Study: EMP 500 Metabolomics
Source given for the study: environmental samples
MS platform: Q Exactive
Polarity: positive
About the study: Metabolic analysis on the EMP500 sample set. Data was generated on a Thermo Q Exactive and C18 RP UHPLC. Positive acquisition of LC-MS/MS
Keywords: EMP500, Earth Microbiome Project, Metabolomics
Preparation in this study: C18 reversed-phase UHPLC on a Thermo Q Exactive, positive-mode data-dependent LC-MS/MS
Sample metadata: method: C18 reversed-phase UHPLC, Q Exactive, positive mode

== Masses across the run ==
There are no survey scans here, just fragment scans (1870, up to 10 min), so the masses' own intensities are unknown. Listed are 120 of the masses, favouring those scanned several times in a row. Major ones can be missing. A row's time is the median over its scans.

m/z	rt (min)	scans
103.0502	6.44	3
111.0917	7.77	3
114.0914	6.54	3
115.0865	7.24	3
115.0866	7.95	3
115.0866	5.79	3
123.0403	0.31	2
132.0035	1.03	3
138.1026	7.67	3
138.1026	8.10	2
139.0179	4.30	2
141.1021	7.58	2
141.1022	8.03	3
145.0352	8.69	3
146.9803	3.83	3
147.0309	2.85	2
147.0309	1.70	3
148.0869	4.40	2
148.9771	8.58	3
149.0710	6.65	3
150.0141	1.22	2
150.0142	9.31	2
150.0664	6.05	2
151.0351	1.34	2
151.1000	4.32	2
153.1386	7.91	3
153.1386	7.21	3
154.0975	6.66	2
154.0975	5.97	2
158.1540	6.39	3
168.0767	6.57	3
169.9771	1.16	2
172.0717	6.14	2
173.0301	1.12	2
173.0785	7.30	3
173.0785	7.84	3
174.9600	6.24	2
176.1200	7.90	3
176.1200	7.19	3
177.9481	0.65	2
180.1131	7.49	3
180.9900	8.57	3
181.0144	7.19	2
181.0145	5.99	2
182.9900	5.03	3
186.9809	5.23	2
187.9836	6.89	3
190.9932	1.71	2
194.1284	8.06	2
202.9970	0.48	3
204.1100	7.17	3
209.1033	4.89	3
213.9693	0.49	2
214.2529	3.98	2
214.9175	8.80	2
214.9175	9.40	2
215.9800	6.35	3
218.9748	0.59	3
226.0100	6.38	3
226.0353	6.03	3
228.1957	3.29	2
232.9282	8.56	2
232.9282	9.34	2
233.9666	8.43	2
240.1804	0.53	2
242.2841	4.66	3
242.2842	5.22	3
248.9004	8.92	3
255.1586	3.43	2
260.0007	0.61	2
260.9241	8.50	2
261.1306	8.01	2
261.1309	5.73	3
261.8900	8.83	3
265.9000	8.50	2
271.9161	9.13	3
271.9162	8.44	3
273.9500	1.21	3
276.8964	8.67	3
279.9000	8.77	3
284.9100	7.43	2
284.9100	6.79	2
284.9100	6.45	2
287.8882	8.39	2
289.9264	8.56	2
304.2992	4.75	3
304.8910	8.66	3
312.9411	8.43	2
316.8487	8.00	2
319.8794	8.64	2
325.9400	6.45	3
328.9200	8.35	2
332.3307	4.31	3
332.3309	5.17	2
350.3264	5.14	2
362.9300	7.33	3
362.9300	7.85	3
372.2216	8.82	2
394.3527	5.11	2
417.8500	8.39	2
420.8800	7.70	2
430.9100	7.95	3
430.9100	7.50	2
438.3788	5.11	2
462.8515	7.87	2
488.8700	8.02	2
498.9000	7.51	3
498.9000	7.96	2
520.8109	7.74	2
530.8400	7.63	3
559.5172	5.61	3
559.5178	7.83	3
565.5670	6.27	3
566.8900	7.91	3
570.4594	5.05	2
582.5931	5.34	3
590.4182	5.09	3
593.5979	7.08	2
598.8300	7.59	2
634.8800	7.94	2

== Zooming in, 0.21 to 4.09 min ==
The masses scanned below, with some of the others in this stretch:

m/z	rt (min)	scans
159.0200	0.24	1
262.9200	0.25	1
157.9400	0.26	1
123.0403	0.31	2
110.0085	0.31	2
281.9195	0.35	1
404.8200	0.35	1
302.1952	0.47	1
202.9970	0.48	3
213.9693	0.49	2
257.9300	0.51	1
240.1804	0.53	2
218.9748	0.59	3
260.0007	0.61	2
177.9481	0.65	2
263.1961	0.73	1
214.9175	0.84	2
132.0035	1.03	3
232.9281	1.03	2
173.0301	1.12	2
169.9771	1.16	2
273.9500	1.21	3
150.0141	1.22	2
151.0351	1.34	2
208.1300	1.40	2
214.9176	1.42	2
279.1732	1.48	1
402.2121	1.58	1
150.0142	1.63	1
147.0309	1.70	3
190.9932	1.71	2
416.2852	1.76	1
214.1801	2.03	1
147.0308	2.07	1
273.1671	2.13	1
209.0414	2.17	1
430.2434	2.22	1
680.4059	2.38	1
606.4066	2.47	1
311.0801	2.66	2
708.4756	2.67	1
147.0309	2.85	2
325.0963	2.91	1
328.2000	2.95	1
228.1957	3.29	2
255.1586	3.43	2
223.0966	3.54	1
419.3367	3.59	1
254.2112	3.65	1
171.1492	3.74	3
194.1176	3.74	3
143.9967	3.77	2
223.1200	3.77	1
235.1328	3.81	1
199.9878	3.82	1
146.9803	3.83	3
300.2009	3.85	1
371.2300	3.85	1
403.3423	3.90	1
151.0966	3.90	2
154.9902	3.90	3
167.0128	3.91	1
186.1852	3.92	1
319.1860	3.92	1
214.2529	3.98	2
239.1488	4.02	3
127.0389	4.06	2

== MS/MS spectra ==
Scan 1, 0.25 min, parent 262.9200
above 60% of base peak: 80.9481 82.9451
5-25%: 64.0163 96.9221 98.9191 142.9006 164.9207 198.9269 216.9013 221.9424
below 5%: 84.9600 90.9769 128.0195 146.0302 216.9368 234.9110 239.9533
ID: Likely inorganic or metal-containing ion.

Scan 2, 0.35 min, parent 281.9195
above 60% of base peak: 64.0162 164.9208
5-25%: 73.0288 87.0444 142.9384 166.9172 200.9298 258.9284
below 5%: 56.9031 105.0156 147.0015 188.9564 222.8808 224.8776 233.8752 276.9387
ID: Low-mass fragments fit 73.0288 C3H5O2+. No formula scored well. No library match.

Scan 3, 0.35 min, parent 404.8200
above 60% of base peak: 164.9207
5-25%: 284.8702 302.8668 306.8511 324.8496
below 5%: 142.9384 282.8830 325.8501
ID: Likely inorganic or metal-containing ion.

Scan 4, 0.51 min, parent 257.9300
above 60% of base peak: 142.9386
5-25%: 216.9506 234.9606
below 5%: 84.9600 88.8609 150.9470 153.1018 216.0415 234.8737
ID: Likely inorganic or metal-containing ion.

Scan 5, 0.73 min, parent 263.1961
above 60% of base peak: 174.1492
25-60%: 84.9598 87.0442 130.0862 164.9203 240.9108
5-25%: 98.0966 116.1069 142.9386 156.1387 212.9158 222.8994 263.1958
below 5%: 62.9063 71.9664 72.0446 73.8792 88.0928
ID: Likely formula C12H26N2O4 ([M+H]+, ion C12H27N2O4+). This scan alone may not settle the call.

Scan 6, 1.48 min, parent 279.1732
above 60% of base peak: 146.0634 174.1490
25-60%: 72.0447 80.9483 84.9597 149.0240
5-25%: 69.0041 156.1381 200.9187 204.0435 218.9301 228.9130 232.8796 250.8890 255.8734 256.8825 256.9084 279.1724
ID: Low-mass fragments fit 72.0447 C3H6NO+. Formula candidates: C12H27N2O3S+ 0.13. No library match.

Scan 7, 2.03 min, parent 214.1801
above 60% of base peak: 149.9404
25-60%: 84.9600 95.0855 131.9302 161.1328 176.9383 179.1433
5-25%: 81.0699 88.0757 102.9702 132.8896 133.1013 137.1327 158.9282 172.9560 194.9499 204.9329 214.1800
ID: Neutral losses: H2O + NH3 to 179.1433. Likely formula C12H20O2 ([M+NH4]+, ion C12H24NO2+). Much of the strong signal is not assigned to this ion.

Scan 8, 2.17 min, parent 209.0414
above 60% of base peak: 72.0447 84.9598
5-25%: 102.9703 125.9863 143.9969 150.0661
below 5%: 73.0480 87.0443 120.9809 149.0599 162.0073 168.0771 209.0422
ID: Best ion formula, uncertain: C8H10NaO5+. This ion alone may not settle the call. Much of the strong signal is not assigned to this ion.

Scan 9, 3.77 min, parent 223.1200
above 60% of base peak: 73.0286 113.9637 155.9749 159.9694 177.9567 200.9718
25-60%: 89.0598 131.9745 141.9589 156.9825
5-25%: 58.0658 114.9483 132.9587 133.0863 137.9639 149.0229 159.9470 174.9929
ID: Low-mass fragments fit 89.0598 C4H9O2+, 73.0286 C3H5O2+, 58.0658 C3H8N+. Often a marker: 89.0598 (polyethylene glycol unit); isomers are possible. No formula scored well. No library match.

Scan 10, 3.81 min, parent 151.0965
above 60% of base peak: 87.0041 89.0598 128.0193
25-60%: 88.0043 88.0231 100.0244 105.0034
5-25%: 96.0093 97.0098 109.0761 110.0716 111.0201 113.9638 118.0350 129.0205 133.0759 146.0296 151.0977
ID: Ion formula C6H15O4+; adduct and structure open. Much of the strong signal is not assigned to this ion.

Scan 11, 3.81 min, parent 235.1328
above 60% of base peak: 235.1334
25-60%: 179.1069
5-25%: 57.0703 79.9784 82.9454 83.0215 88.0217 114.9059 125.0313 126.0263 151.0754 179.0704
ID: Neutral losses: C4H8 to 179.0704. Peaks explained: 179.1069 C11H15O2+, 179.0704 C10H11O3+, 57.0703 C4H9+. Best ion formula, uncertain: C14H19O3+.
Chance of each structure for C14H18O3 [M+H]+:
- (4-propanoylphenyl) 2,2-dimethylpropanoate, CCC(=O)c1ccc(OC(=O)C(C)(C)C)cc1 (0.14)
- other (0.86)

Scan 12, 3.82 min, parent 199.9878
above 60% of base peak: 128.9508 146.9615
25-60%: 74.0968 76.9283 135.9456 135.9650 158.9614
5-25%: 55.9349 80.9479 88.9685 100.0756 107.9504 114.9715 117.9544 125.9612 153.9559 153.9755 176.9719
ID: Likely inorganic or metal-containing ion.

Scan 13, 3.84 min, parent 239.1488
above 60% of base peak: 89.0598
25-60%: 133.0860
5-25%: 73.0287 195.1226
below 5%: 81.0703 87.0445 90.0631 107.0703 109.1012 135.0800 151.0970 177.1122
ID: [M+H]+ of C10H22O6, probably pentaethylene glycol, OCCOCCOCCOCCOCCO. Likely class: Organooxygen compounds.
Chance of each structure for C10H22O6 [M+H]+:
- pentaethylene glycol, OCCOCCOCCOCCOCCO (0.87)
- other (0.13)

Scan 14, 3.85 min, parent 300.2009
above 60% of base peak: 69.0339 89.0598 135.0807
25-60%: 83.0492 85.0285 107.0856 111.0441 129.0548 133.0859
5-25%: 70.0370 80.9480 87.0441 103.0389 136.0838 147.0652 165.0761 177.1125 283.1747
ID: Neutral losses: NH3 to 283.1747. Best ion formula, uncertain: C12H30NO7+. This scan alone may not settle the call.
Chance of each structure for C12H26O7 [M+NH4]+:
- Hexaethylene glycol, OCCOCCOCCOCCOCCOCCO (0.18)
- other (0.82)

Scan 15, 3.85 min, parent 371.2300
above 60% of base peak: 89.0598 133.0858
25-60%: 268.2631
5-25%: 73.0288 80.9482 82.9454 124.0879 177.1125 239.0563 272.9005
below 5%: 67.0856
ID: Likely Octaethylene glycol, OCCOCCOCCOCCOCCOCCOCCOCCO or a close isomer (C16H34O9, [M+H]+).
Chance of each structure for C16H34O9 [M+H]+:
- Octaethylene glycol, OCCOCCOCCOCCOCCOCCOCCOCCO (0.44)
- other (0.56)

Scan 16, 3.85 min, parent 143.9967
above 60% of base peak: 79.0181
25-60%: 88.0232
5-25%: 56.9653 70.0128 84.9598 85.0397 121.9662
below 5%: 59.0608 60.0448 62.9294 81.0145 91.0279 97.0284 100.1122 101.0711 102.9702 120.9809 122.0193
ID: Low-mass fragments fit 79.0181 C5H3O+. No formula scored well. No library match.

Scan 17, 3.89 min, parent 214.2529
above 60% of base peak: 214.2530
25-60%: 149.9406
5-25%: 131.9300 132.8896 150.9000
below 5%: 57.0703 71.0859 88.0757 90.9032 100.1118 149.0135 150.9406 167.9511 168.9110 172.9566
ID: Best ion formula, uncertain: C14H32N+.

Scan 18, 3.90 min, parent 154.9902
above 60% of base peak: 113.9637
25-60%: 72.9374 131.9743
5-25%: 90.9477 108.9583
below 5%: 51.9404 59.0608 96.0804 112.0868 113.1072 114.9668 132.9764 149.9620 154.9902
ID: Likely inorganic or metal-containing ion.

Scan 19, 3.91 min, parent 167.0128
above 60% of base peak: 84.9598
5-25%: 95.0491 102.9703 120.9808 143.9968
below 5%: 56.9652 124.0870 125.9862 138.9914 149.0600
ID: Likely calcium adduct ion: CaC5H7N2O2+.

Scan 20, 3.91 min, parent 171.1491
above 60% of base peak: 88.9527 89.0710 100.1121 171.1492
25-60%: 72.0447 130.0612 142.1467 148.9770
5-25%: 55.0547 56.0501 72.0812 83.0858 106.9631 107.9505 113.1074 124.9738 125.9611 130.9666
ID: Assigned product ions: 100.1121 C6H14N+, 89.0710 C3H9N2O+, 72.0447 C3H6NO+. Likely formula C9H18N2O ([M+H]+, ion C9H19N2O+).
Chance of each structure for C9H18N2O [M+H]+:
- 3-Cyclohexyl-1,1-dimethylurea, CN(C)C(=O)NC1CCCCC1 (0.33)
- 1-Cyclohexyl-3-ethylurea, CCNC(=O)NC1CCCCC1 (0.04)
- other (0.63)

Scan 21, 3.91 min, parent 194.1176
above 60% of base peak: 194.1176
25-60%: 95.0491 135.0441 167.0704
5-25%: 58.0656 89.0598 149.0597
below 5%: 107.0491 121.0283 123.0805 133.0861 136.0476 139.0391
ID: Neutral losses: C2H7N to 149.0597, C3H9N to 135.0441. Likely formula C11H15NO2 ([M+H]+, ion C11H16NO2+).

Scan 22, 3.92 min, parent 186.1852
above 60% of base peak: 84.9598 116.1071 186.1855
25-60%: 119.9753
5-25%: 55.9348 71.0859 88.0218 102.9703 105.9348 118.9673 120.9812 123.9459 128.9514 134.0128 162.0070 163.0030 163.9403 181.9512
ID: Likely formula C11H23NO ([M+H]+, ion C11H24NO+). Much of the strong signal is not assigned to this ion.

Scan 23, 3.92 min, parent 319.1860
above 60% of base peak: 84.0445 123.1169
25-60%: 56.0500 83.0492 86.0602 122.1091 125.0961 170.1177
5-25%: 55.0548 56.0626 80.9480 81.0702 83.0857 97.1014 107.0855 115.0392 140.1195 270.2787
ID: Low-mass fragments fit 123.1169 C9H15+, 86.0602 C4H8NO+, 84.0445 C4H6NO+, 56.0500 C3H6N+, 55.0548 C4H7+. Often a marker: 84.0445 (glutamate or glutamine fragment); isomers are possible. Formula candidates: C14H27N2O6+ 0.30. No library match.

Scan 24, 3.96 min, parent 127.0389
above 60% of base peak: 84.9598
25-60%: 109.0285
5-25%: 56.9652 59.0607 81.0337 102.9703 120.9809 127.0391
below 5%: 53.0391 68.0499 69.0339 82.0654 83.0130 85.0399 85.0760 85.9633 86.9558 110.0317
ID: Neutral losses: H2O to 109.0285. Fragments: 109.0285 C6H5O2+, 81.0337 C5H5O+. Best ion formula, uncertain: C6H7O3+. Much of the strong signal is not assigned to this ion.

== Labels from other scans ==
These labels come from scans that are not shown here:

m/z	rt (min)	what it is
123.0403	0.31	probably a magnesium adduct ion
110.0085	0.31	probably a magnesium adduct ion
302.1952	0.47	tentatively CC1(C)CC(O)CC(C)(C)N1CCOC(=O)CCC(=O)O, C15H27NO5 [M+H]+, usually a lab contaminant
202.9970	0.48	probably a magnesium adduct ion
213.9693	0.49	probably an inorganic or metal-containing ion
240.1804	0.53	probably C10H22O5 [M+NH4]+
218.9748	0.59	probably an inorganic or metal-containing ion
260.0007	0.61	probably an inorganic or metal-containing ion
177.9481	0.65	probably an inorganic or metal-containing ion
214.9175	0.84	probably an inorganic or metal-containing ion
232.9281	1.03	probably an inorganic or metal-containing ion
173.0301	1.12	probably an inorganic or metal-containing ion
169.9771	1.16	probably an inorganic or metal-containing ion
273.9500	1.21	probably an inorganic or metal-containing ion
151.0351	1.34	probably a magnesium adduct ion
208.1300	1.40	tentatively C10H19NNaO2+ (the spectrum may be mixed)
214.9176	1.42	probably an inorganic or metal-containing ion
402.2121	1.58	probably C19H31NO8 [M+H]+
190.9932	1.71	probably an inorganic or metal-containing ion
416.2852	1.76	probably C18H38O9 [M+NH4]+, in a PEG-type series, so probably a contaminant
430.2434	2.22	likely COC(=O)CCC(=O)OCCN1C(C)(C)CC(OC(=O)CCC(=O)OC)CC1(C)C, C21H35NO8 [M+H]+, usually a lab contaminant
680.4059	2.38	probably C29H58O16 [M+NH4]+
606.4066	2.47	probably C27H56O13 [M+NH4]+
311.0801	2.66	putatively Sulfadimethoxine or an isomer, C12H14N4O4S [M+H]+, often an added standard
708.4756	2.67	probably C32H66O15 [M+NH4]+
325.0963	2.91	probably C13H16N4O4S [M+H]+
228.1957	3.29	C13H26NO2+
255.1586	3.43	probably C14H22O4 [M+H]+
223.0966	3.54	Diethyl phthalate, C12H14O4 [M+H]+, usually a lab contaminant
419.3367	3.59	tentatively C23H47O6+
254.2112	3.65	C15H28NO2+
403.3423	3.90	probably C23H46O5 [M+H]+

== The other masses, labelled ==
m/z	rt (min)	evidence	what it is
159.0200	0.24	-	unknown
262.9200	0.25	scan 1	probably an inorganic or metal-containing ion
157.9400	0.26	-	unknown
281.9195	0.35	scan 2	unknown
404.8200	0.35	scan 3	probably an inorganic or metal-containing ion
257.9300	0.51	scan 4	probably an inorganic or metal-containing ion
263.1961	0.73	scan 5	probably C12H26N2O4 [M+H]+
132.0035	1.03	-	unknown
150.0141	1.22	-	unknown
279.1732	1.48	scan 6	unknown
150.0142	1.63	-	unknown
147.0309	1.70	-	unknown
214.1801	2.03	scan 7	probably C12H20O2 [M+NH4]+ (the spectrum may be mixed)
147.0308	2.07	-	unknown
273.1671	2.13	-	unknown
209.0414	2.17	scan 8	tentatively C8H10NaO5+ (the spectrum may be mixed)
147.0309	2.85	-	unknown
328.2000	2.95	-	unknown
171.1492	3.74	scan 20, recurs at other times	probably C9H18N2O [M+H]+ (perhaps background, or a peak's tail)
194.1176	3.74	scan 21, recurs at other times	probably C11H15NO2 [M+H]+ (perhaps background, or a peak's tail)
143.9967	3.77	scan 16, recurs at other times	unknown (perhaps background, or a peak's tail)
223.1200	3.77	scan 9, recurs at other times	unknown (perhaps background, or a peak's tail)
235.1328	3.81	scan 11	tentatively C14H19O3+
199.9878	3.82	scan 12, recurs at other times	probably an inorganic or metal-containing ion (perhaps background, or a peak's tail)
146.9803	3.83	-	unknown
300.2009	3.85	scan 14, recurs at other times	tentatively C12H30NO7+ (perhaps background, or a peak's tail)
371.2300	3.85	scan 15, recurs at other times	likely Octaethylene glycol or an isomer, C16H34O9 [M+H]+, usually a lab contaminant (perhaps background, or a peak's tail)
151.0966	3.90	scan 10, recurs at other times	probably C6H15O4+ (the spectrum may be mixed) (perhaps background, or a peak's tail)
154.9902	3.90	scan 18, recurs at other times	probably an inorganic or metal-containing ion (perhaps background, or a peak's tail)
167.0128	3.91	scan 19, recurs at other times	probably a calcium adduct ion (perhaps background, or a peak's tail)
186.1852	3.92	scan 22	probably C11H23NO [M+H]+ (the spectrum may be mixed)
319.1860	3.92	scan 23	unknown
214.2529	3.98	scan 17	tentatively C14H32N+
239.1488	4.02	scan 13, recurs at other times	likely pentaethylene glycol, C10H22O6 [M+H]+, usually a lab contaminant (perhaps background, or a peak's tail)
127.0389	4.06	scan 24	tentatively C6H7O3+ (the spectrum may be mixed)